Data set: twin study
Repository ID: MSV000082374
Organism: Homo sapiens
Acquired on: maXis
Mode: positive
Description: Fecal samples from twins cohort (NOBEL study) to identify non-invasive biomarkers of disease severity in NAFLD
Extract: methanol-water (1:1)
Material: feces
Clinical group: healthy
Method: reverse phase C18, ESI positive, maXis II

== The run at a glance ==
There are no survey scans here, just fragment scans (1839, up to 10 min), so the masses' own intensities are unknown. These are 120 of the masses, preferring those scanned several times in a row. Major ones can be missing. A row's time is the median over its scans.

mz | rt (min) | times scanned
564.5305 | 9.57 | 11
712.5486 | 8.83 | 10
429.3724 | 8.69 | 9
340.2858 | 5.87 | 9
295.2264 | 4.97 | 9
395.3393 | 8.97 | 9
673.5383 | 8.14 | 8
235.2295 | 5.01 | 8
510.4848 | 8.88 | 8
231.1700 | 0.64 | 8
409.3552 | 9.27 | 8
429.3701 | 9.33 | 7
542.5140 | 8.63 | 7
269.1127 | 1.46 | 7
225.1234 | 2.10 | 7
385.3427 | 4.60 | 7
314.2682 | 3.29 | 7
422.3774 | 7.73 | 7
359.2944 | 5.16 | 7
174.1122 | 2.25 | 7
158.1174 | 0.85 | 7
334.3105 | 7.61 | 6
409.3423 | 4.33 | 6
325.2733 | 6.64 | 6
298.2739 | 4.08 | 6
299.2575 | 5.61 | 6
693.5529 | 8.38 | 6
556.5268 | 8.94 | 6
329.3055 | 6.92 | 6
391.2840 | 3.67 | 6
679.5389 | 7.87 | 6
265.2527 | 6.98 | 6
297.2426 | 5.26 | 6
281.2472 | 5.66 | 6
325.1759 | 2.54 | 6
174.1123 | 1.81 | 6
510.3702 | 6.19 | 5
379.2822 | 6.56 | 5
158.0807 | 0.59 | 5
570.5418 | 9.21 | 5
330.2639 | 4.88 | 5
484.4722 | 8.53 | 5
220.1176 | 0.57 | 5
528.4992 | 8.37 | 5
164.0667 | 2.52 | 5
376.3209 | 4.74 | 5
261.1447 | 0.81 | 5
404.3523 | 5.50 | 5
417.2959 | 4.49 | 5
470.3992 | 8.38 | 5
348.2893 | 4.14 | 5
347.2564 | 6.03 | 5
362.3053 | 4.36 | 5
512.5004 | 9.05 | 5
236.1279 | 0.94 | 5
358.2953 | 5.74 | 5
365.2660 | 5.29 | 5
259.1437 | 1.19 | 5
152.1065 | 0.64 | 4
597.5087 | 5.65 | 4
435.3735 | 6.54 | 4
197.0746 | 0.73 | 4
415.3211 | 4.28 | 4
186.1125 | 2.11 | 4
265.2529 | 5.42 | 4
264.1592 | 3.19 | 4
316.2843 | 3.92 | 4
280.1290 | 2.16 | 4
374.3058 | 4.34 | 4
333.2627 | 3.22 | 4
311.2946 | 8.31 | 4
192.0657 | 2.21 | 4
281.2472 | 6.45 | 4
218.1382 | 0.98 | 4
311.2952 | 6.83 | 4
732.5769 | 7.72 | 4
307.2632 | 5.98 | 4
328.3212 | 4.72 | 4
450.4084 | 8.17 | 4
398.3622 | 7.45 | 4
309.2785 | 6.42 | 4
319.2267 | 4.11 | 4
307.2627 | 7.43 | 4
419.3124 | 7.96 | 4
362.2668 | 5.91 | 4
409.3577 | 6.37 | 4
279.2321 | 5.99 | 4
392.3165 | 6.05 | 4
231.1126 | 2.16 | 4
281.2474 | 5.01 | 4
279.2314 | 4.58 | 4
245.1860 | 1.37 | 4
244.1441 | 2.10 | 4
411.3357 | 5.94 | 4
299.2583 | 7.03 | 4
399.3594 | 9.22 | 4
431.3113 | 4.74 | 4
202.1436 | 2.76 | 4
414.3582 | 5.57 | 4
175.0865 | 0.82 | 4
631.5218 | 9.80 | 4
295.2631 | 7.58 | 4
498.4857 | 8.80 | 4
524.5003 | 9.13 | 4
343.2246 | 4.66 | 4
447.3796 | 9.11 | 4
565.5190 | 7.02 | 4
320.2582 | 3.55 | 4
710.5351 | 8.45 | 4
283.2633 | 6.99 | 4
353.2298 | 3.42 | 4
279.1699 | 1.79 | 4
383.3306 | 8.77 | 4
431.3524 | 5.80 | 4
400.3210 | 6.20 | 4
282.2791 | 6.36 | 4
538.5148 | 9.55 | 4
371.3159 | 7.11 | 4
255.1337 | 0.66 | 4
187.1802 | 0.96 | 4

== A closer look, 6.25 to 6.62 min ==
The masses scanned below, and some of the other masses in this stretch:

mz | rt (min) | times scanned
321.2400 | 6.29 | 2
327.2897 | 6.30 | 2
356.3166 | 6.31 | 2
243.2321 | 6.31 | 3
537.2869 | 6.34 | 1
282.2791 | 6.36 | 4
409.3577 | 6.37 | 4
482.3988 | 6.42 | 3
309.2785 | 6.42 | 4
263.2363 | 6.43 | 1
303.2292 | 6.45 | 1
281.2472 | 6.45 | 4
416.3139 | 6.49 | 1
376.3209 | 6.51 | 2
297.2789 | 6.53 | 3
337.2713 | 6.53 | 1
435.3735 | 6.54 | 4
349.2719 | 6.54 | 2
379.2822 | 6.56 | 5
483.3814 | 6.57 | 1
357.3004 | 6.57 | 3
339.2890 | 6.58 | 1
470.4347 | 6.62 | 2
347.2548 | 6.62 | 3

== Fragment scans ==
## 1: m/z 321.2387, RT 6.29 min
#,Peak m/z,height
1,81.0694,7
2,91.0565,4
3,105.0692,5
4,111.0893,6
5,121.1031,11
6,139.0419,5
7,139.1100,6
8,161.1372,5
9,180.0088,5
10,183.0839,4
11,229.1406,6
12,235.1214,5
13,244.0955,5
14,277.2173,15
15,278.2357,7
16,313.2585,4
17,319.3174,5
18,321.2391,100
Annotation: Best ion formula, uncertain: C18H34NaO3+. This scan alone may not settle the call.

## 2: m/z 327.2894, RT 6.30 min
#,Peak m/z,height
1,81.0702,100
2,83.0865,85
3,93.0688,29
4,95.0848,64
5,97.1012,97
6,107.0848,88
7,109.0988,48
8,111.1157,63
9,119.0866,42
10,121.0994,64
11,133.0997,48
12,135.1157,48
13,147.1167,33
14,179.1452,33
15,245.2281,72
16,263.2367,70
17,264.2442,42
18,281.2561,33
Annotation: Likely formula C20H38O3 ([M+H]+, ion C20H39O3+).

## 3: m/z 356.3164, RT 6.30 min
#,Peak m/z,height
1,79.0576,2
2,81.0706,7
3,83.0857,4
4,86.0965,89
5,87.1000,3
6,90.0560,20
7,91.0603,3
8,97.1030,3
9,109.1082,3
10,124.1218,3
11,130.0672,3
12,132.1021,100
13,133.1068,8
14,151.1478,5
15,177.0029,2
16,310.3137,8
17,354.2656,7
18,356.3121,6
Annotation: Likely formula C21H41NO3 ([M+H]+, ion C21H42NO3+). This scan alone may not settle the call.
Possible structures for C21H41NO3 [M+H]+ (probability):
  3-methyl-2-(pentadecanoylamino)pentanoic acid, CCCCCCCCCCCCCCC(=O)NC(C(=O)O)C(C)CC (16%)
  4-methyl-2-(pentadecanoylamino)pentanoic acid, CCCCCCCCCCCCCCC(=O)NC(CC(C)C)C(=O)O (in silico) (3%)
  none of these (81%)
Assigned peaks:
  m/z 356.3121 precursor
  m/z 151.1478 C11H19+
  m/z 132.1021 C6H14NO2+
  m/z 86.0965 C5H12N+
  m/z 81.0706 C6H9+

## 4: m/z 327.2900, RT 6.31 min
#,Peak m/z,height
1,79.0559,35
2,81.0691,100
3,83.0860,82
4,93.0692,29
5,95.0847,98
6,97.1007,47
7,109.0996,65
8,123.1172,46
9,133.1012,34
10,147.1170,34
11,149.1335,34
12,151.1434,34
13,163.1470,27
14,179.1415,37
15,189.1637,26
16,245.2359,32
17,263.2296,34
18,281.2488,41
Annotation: Likely formula C20H38O3 ([M+H]+, ion C20H39O3+). Class: Fatty Acyls.
Possible structures for C20H38O3 [M+H]+ (probability):
  ethyl 8-(3-octyloxiran-2-yl)octanoate, CCCCCCCCC1OC1CCCCCCCC(=O)OCC (14%)
  none of these (86%)
Assigned peaks:
  m/z 281.2488 C18H33O2+ loss of C2H6O
  m/z 179.1415 C12H19O+
  m/z 163.1470 C12H19+
  m/z 147.1170 C11H15+
  m/z 133.1012 C10H13+
  m/z 123.1172 C9H15+
  m/z 97.1007 C7H13+
  m/z 95.0847 C7H11+
  m/z 93.0692 C7H9+
  m/z 83.0860 C6H11+
  m/z 81.0691 C6H9+

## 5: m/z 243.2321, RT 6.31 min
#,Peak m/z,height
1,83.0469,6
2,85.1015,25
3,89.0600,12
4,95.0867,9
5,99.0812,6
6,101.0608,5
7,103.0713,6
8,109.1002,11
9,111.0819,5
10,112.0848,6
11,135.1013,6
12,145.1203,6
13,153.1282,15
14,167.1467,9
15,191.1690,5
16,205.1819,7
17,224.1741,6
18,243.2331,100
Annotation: Likely formula C15H30O2 ([M+H]+, ion C15H31O2+).

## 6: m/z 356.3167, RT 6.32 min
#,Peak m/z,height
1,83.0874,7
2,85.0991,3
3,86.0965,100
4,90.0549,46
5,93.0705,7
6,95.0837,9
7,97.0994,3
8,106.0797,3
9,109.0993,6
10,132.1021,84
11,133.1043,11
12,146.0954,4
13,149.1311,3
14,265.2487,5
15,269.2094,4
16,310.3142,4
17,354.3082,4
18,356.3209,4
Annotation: Likely formula C21H41NO3 ([M+H]+, ion C21H42NO3+). Class: Carboxylic acids and derivatives.
Assigned peaks:
  m/z 269.2094 C16H29O3+ loss of C5H13N
  m/z 146.0954 C10H12N+
  m/z 132.1021 C6H14NO2+
  m/z 93.0705 C7H9+
  m/z 90.0549 C3H8NO2+
  m/z 86.0965 C5H12N+

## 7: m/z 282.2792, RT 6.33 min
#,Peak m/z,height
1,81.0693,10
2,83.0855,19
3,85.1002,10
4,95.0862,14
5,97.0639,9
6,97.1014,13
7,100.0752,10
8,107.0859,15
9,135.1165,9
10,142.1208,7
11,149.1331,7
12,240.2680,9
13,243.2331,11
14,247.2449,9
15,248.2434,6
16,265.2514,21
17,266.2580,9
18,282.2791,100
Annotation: Likely formula C18H35NO ([M+H]+, ion C18H36NO+). Class: Fatty Acyls.
Assigned peaks:
  m/z 282.2791 precursor
  m/z 265.2514 C18H33O+ loss of NH3
  m/z 240.2680 C16H34N+ loss of C2H2O
  m/z 149.1331 C11H17+
  m/z 135.1165 C10H15+
  m/z 107.0859 C8H11+
  m/z 100.0752 C5H10NO+ loss of C13H26
  m/z 97.1014 C7H13+ loss of C11H23NO
  m/z 97.0639 C6H9O+ loss of C12H27N
  m/z 95.0862 C7H11+ loss of C11H25NO
  m/z 85.1002 C6H13+ loss of C12H23NO
  m/z 83.0855 C6H11+ loss of C12H25NO
  m/z 81.0693 C6H9+

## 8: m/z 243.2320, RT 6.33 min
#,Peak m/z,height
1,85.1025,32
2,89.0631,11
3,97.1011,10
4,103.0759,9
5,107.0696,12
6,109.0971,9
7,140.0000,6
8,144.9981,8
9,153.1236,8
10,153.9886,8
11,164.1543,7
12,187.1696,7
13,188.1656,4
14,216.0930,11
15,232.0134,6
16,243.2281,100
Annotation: Mass differences fit C4H8 to 187.1696. Fragments with one fitting formula: 103.0759 C5H11O2+, 97.1011 C7H13+.

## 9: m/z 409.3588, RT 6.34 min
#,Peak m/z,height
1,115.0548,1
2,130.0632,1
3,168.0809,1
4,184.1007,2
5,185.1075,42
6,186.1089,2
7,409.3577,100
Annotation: Formula candidates: C28H45N2+ 0.28.

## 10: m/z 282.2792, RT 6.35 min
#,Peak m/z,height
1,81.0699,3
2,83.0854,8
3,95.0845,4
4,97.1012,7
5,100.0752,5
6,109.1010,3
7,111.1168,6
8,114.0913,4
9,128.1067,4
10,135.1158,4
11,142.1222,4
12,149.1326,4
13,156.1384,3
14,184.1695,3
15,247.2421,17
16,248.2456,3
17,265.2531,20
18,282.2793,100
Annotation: Tentatively the lipid FA 18:1 amide (C18H35NO, [M+H]+).
Assigned peaks:
  m/z 282.2793 precursor
  m/z 265.2531 C18H33O+ loss of NH3
  m/z 247.2421 C18H31+ loss of H2O + NH3
  m/z 184.1695 C11H22NO+ loss of C7H14
  m/z 156.1384 C9H18NO+ loss of C9H18
  m/z 149.1326 C11H17+
  m/z 142.1222 C8H16NO+ loss of C10H20
  m/z 135.1158 C10H15+
  m/z 128.1067 C7H14NO+ loss of C11H22
  m/z 114.0913 C6H12NO+ loss of C12H24
  m/z 111.1168 C8H15+ loss of C10H21NO
  m/z 109.1010 C8H13+ loss of C10H23NO
  m/z 100.0752 C5H10NO+ loss of C13H26
  m/z 97.1012 C7H13+ loss of C11H23NO
  m/z 95.0845 C7H11+ loss of C11H25NO
  m/z 83.0854 C6H11+ loss of C12H25NO
  m/z 81.0699 C6H9+

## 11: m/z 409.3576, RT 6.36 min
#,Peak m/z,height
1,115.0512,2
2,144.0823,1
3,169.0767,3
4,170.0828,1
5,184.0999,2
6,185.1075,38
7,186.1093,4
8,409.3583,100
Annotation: Formula candidates: C28H45N2+ 0.46.

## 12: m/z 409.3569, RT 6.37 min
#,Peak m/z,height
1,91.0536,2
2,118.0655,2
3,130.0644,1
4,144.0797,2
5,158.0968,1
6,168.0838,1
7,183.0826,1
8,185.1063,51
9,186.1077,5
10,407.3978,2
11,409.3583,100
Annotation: The ion is C28H45N2+.
Possible structures (probability):
  CCCCCCCCCCCCCCCC[n+]1cc(-c2ccccc2)n2c1CCC2 as [M]+ (in silico) (8%)
  4-hexadecyl-2,3-dihydro-1H-cyclopenta[b]quinolin-9-imine, CCCCCCCCCCCCCCCCn1c2c(c(=N)c3ccccc31)CCC2 as [M+H]+ (8%)
  none of these (84%)
Assigned peaks:
  m/z 409.3583 precursor
  m/z 185.1063 C12H13N2+
  m/z 91.0536 C7H7+

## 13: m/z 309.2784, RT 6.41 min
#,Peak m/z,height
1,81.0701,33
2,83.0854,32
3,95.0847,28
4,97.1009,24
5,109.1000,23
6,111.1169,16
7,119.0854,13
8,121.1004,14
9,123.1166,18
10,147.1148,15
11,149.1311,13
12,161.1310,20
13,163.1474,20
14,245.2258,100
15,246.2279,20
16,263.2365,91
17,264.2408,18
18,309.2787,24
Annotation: Lipid FA 18:2 ethyl ester (C20H36O2, [M+H]+), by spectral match. Belongs to fatty acid ester.
Assigned peaks:
  m/z 309.2787 precursor
  m/z 263.2365 C18H31O+ loss of C2H6O
  m/z 245.2258 C18H29+
  m/z 163.1474 C12H19+ loss of C8H18O2
  m/z 161.1310 C12H17+
  m/z 149.1311 C11H17+ loss of C9H20O2
  m/z 123.1166 C9H15+ loss of C11H22O2
  m/z 121.1004 C9H13+ loss of C11H24O2
  m/z 119.0854 C9H11+
  m/z 111.1169 C8H15+ loss of C12H22O2
  m/z 109.1000 C8H13+
  m/z 97.1009 C7H13+
  m/z 95.0847 C7H11+
  m/z 83.0854 C6H11+
  m/z 81.0701 C6H9+

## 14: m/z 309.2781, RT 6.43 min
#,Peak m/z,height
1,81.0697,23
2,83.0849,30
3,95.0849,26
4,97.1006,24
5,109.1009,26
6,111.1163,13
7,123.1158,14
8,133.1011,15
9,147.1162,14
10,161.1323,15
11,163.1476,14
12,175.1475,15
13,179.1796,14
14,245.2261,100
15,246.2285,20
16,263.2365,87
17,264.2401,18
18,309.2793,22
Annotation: [M+H]+ of FA 18:2 ethyl ester, C20H36O2; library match, given at the level the spectrum supports. (fatty acid ester).
Assigned peaks:
  m/z 309.2793 precursor
  m/z 263.2365 C18H31O+ loss of C2H6O
  m/z 245.2261 C18H29+
  m/z 179.1796 C13H23+ loss of C7H14O2
  m/z 163.1476 C12H19+ loss of C8H18O2
  m/z 161.1323 C12H17+
  m/z 147.1162 C11H15+
  m/z 133.1011 C10H13+
  m/z 123.1158 C9H15+ loss of C11H22O2
  m/z 111.1163 C8H15+ loss of C12H22O2
  m/z 109.1009 C8H13+
  m/z 97.1006 C7H13+
  m/z 95.0849 C7H11+
  m/z 83.0849 C6H11+
  m/z 81.0697 C6H9+

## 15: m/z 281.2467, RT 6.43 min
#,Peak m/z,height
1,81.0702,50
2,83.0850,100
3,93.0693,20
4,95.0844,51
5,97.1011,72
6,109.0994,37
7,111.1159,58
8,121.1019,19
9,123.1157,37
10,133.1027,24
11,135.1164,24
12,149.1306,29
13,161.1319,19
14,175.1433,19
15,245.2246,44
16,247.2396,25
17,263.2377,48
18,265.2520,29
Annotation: The ion is C18H33O2+. Class: Fatty Acyls.
Assigned peaks:
  m/z 263.2377 C18H31O+ loss of H2O
  m/z 245.2246 C18H29+ loss of 2 H2O
  m/z 135.1164 C10H15+ loss of C8H18O2
  m/z 123.1157 C9H15+ loss of C9H18O2
  m/z 121.1019 C9H13+ loss of C9H20O2
  m/z 111.1159 C8H15+ loss of C10H18O2
  m/z 97.1011 C7H13+ loss of C11H20O2
  m/z 95.0844 C7H11+ loss of C11H22O2
  m/z 93.0693 C7H9+ loss of C11H24O2
  m/z 83.0850 C6H11+ loss of C12H22O2
  m/z 81.0702 C6H9+

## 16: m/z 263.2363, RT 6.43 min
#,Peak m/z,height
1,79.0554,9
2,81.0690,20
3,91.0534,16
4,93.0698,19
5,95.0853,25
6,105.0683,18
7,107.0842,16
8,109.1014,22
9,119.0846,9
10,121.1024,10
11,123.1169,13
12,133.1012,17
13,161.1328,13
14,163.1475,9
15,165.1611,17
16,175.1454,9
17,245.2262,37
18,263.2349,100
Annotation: The ion is C18H31O+. Class: Fatty Acyls.
Assigned peaks:
  m/z 263.2349 precursor
  m/z 245.2262 C18H29+ loss of H2O
  m/z 163.1475 C12H19+ loss of C6H12O
  m/z 161.1328 C12H17+ loss of C6H14O
  m/z 133.1012 C10H13+ loss of C8H18O
  m/z 123.1169 C9H15+ loss of C9H16O
  m/z 119.0846 C9H11+ loss of C9H20O
  m/z 109.1014 C8H13+ loss of C10H18O
  m/z 107.0842 C8H11+ loss of C10H20O
  m/z 95.0853 C7H11+ loss of C11H20O
  m/z 93.0698 C7H9+ loss of C11H22O
  m/z 91.0534 C7H7+ loss of C11H24O
  m/z 81.0690 C6H9+ loss of C12H22O

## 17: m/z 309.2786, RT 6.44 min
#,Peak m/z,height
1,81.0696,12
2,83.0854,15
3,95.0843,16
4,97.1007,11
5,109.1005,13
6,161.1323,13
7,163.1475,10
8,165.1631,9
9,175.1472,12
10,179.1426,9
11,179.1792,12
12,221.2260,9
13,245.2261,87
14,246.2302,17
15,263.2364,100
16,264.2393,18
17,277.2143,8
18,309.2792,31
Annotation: Likely formula C20H36O2 ([M+H]+, ion C20H37O2+). Class: Fatty Acyls.
Assigned peaks:
  m/z 309.2792 precursor
  m/z 263.2364 C18H31O+ loss of C2H6O
  m/z 245.2261 C18H29+
  m/z 221.2260 C16H29+ loss of C4H8O2
  m/z 179.1792 C13H23+ loss of C7H14O2
  m/z 179.1426 C12H19O+ loss of C8H18O
  m/z 165.1631 C12H21+ loss of C8H16O2
  m/z 163.1475 C12H19+ loss of C8H18O2
  m/z 161.1323 C12H17+
  m/z 109.1005 C8H13+
  m/z 97.1007 C7H13+
  m/z 95.0843 C7H11+
  m/z 83.0854 C6H11+
  m/z 81.0696 C6H9+

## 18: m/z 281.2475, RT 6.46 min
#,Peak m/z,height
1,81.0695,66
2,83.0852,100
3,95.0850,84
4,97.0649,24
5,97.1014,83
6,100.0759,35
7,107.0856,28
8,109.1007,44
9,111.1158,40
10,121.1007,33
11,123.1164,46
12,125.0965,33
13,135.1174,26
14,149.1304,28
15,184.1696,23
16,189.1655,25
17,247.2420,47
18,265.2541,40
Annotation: The ion is C18H33O2+. Class: Fatty Acyls.
Assigned peaks:
  m/z 135.1174 C10H15+ loss of C8H18O2
  m/z 125.0965 C8H13O+ loss of C10H20O
  m/z 123.1164 C9H15+ loss of C9H18O2
  m/z 121.1007 C9H13+ loss of C9H20O2
  m/z 111.1158 C8H15+ loss of C10H18O2
  m/z 109.1007 C8H13+ loss of C10H20O2
  m/z 107.0856 C8H11+ loss of C10H22O2
  m/z 97.1014 C7H13+ loss of C11H20O2
  m/z 97.0649 C6H9O+ loss of C12H24O
  m/z 95.0850 C7H11+ loss of C11H22O2
  m/z 83.0852 C6H11+ loss of C12H22O2
  m/z 81.0695 C6H9+

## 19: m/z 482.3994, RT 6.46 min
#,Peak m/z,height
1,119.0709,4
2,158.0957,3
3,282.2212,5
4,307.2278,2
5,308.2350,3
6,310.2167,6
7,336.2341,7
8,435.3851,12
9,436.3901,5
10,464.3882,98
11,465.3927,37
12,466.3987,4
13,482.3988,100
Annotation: Precursor ion composition C32H52NO2+; no structure assigned.
Assigned peaks:
  m/z 482.3988 precursor
  m/z 464.3882 C32H50NO+ loss of H2O
  m/z 435.3851 C31H49N+•
  m/z 310.2167 C21H28NO+ loss of C11H24O
  m/z 282.2212 C20H28N+

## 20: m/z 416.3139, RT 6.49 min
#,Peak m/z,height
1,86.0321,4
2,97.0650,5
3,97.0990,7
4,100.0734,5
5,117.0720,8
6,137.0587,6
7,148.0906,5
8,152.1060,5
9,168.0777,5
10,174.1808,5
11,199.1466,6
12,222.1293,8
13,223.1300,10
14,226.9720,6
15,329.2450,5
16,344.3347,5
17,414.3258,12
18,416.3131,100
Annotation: Fragments with one fitting formula: 97.0650 C6H9O+.

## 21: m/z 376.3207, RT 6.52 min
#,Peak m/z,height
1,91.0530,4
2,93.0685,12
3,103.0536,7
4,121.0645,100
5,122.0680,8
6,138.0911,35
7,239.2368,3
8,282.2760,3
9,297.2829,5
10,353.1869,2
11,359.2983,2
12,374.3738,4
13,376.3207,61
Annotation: [M+H]+ of C24H41NO2; probably N-[2-(4-hydroxyphenyl)ethyl]hexadecanamide, CCCCCCCCCCCCCCCC(=O)NCCc1ccc(O)cc1 or a near isomer. Class: Phenols.
Possible structures for C24H41NO2 [M+H]+ (probability):
  N-[2-(4-hydroxyphenyl)ethyl]hexadecanamide, CCCCCCCCCCCCCCCC(=O)NCCc1ccc(O)cc1 (46%)
  none of these (54%)
Assigned peaks:
  m/z 376.3207 precursor
  m/z 138.0911 C8H12NO+
  m/z 121.0645 C8H9O+
  m/z 103.0536 C8H7+

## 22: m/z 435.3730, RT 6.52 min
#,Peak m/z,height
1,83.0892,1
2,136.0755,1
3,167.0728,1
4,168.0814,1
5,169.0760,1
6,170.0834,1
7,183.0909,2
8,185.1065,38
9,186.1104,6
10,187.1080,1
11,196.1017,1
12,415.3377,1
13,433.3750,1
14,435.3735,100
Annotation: Formula candidates: C30H47N2+ 0.37.

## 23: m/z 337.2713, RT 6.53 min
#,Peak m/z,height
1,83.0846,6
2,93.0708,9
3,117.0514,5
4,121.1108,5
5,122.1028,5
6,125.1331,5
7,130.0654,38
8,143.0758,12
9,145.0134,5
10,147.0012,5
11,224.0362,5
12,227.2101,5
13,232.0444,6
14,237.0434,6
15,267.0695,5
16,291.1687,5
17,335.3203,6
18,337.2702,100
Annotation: Fragments with one fitting formula: 130.0654 C9H8N+, 125.1331 C9H17+, 83.0846 C6H11+.

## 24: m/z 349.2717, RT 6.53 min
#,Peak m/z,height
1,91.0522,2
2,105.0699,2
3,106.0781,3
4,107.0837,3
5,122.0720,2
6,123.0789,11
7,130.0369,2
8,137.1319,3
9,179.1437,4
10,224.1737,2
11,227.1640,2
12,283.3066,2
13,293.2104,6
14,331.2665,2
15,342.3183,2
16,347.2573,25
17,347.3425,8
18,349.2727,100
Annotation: Mass differences fit C4H8 to 293.2104. Fragments with one fitting formula: 137.1319 C10H17+, 105.0699 C8H9+.

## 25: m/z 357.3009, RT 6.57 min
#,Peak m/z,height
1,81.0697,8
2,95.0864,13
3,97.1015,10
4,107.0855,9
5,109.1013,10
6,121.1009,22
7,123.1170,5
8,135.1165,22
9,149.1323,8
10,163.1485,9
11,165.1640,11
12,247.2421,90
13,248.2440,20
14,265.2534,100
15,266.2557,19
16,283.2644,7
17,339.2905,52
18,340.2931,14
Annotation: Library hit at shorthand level: MG 18:1 | C21H40O4 | [M+H]+. (monoacylglycerol).
Assigned peaks:
  m/z 339.2905 C21H39O3+ loss of H2O
  m/z 283.2644 C18H35O2+ loss of C3H6O2
  m/z 265.2534 C18H33O+ loss of C3H8O3
  m/z 247.2421 C18H31+
  m/z 165.1640 C12H21+ loss of C9H20O4
  m/z 163.1485 C12H19+
  m/z 149.1323 C11H17+
  m/z 135.1165 C10H15+
  m/z 123.1170 C9H15+
  m/z 121.1009 C9H13+
  m/z 109.1013 C8H13+
  m/z 107.0855 C8H11+
  m/z 97.1015 C7H13+
  m/z 95.0864 C7H11+
  m/z 81.0697 C6H9+

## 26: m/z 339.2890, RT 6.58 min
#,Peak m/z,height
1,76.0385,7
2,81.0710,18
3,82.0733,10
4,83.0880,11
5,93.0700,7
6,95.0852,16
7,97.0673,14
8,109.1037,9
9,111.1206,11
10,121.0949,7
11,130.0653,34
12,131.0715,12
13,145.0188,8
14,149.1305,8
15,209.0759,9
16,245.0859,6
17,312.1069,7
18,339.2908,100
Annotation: Best ion formula, uncertain: C21H39O3+.

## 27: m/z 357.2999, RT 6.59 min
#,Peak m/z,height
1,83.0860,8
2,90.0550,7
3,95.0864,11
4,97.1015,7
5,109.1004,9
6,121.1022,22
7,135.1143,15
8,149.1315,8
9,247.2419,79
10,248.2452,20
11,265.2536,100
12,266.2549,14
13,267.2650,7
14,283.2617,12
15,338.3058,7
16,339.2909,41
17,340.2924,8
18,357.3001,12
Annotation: C21H40O4, [M+H]+: MG 18:1 or an isomer (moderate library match). (monoacylglycerol).
Assigned peaks:
  m/z 357.3001 precursor
  m/z 339.2909 C21H39O3+ loss of H2O
  m/z 283.2617 C18H35O2+ loss of C3H6O2
  m/z 265.2536 C18H33O+ loss of C3H8O3
  m/z 247.2419 C18H31+
  m/z 149.1315 C11H17+
  m/z 109.1004 C8H13+
  m/z 97.1015 C7H13+
  m/z 95.0864 C7H11+
  m/z 83.0860 C6H11+

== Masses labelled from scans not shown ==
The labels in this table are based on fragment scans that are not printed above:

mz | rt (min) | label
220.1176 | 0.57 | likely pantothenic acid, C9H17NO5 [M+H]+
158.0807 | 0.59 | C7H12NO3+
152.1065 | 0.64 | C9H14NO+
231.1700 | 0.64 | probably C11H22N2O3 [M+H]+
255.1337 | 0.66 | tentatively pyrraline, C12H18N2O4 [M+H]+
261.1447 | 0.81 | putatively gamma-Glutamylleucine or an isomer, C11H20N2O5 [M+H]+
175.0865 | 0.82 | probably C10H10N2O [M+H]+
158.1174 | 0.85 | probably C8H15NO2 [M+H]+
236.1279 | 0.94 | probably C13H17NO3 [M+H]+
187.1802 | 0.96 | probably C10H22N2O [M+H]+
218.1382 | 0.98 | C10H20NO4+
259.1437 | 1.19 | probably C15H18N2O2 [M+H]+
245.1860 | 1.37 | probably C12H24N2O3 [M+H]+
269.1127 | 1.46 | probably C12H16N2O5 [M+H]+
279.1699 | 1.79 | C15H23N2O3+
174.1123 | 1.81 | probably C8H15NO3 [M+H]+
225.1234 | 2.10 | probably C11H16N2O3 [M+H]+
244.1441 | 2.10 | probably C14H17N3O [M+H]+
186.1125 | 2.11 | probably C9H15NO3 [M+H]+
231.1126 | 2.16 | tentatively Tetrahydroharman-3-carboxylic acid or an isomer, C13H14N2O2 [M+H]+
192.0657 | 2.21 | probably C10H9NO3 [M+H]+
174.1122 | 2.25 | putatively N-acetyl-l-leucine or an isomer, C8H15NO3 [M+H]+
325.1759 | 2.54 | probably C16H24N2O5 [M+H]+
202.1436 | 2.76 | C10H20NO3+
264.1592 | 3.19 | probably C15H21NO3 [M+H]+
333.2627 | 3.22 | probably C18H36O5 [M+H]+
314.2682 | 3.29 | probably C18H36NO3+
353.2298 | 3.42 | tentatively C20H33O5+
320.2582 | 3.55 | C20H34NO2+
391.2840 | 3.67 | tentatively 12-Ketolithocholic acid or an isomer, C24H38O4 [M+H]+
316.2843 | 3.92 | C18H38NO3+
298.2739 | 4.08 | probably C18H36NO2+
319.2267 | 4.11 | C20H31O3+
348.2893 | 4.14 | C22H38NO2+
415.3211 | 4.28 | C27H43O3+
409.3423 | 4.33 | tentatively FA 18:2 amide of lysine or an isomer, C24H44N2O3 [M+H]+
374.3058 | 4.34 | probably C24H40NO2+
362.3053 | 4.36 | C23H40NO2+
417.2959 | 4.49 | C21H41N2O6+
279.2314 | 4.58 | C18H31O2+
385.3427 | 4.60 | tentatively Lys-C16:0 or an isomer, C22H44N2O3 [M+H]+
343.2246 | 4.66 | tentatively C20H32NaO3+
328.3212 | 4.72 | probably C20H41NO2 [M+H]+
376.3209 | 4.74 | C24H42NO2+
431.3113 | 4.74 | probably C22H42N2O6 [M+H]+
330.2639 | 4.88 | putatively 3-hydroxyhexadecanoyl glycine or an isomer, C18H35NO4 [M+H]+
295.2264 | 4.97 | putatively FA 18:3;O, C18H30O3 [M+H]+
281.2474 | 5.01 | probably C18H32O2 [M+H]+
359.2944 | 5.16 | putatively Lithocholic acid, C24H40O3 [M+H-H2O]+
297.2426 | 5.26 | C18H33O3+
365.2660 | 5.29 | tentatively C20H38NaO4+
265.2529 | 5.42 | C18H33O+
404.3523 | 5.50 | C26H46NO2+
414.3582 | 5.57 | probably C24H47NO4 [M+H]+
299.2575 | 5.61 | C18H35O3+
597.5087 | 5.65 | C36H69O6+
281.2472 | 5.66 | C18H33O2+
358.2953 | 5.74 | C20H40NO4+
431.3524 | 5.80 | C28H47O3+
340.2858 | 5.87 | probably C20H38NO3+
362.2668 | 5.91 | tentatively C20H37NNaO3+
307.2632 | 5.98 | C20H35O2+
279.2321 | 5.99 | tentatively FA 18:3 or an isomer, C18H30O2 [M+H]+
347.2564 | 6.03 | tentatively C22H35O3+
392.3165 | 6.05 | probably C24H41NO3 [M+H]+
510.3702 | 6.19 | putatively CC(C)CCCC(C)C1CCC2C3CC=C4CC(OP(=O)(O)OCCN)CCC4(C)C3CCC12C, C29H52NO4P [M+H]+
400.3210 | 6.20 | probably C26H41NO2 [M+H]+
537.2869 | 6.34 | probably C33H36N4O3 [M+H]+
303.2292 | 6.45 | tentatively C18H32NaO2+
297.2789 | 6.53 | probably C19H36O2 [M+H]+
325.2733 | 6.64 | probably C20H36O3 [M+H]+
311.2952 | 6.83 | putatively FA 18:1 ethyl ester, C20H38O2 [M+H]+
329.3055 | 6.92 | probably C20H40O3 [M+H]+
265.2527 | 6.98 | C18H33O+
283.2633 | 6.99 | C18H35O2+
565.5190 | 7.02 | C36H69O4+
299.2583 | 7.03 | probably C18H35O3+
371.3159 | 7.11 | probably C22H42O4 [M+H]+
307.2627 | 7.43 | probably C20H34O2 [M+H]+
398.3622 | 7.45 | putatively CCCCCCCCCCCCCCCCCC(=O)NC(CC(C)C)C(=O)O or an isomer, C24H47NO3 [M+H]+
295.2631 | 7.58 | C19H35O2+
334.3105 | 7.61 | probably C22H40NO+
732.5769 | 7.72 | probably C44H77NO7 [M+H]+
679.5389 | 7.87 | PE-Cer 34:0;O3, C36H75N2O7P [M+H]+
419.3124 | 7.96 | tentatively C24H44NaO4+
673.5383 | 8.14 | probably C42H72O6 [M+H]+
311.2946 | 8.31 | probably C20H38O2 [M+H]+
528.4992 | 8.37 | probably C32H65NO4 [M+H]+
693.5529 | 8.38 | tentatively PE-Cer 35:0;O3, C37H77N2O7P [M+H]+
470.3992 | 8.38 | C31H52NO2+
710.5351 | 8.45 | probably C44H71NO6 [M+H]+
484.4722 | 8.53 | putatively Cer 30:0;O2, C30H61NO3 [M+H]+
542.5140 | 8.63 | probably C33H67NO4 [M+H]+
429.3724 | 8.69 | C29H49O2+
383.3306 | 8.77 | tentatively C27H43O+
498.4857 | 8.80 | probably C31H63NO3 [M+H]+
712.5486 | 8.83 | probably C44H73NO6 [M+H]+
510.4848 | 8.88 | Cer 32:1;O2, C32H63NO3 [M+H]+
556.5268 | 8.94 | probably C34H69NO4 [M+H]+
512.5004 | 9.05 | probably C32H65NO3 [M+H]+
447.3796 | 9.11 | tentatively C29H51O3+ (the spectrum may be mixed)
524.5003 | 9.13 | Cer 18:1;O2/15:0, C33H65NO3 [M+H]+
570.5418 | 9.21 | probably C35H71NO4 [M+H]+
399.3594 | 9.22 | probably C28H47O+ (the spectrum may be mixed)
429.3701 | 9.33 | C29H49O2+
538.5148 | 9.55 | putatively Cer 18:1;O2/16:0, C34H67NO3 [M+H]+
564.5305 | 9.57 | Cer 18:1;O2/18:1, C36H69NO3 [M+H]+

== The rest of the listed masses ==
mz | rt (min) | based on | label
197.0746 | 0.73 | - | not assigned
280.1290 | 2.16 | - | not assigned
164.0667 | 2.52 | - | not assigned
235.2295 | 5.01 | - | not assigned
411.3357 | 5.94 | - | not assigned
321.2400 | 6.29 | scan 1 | tentatively C18H34NaO3+
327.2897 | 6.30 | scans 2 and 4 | probably C20H38O3 [M+H]+
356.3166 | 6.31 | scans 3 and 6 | probably C21H41NO3 [M+H]+
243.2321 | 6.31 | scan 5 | probably C15H30O2 [M+H]+
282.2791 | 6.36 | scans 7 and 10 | tentatively FA 18:1 amide, C18H35NO [M+H]+, usually a lab contaminant
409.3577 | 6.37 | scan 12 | C28H45N2+
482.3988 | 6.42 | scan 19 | C32H52NO2+
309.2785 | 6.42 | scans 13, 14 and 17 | putatively FA 18:2 ethyl ester, C20H36O2 [M+H]+
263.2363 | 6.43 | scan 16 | C18H31O+
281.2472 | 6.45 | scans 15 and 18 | C18H33O2+
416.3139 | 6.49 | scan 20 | not assigned
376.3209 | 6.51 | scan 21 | likely N-[2-(4-hydroxyphenyl)ethyl]hexadecanamide or an isomer, C24H41NO2 [M+H]+
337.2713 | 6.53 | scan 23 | not assigned
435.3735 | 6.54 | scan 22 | not assigned
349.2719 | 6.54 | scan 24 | not assigned
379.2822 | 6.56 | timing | probably [M+Na]+ of the molecule that gives 357.3004 (putatively MG 18:1)
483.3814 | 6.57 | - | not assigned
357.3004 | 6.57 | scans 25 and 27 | putatively MG 18:1, C21H40O4 [M+H]+
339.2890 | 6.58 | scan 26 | tentatively C21H39O3+
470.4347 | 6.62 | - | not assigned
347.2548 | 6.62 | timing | probably [M+Na]+ of the molecule that gives 325.2733 (C20H36O3)
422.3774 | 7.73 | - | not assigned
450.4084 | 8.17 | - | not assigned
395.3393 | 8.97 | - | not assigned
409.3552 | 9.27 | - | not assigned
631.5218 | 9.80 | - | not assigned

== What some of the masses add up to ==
- At 6.57 min, 2 masses probably come from one molecule, putatively MG 18:1 (C21H40O4): 357.3004 [M+H]+ and 379.2822 [M+Na]+.
- At 6.64 min, 2 masses probably come from one molecule, C20H36O3: 325.2733 [M+H]+ and 347.2548 [M+Na]+.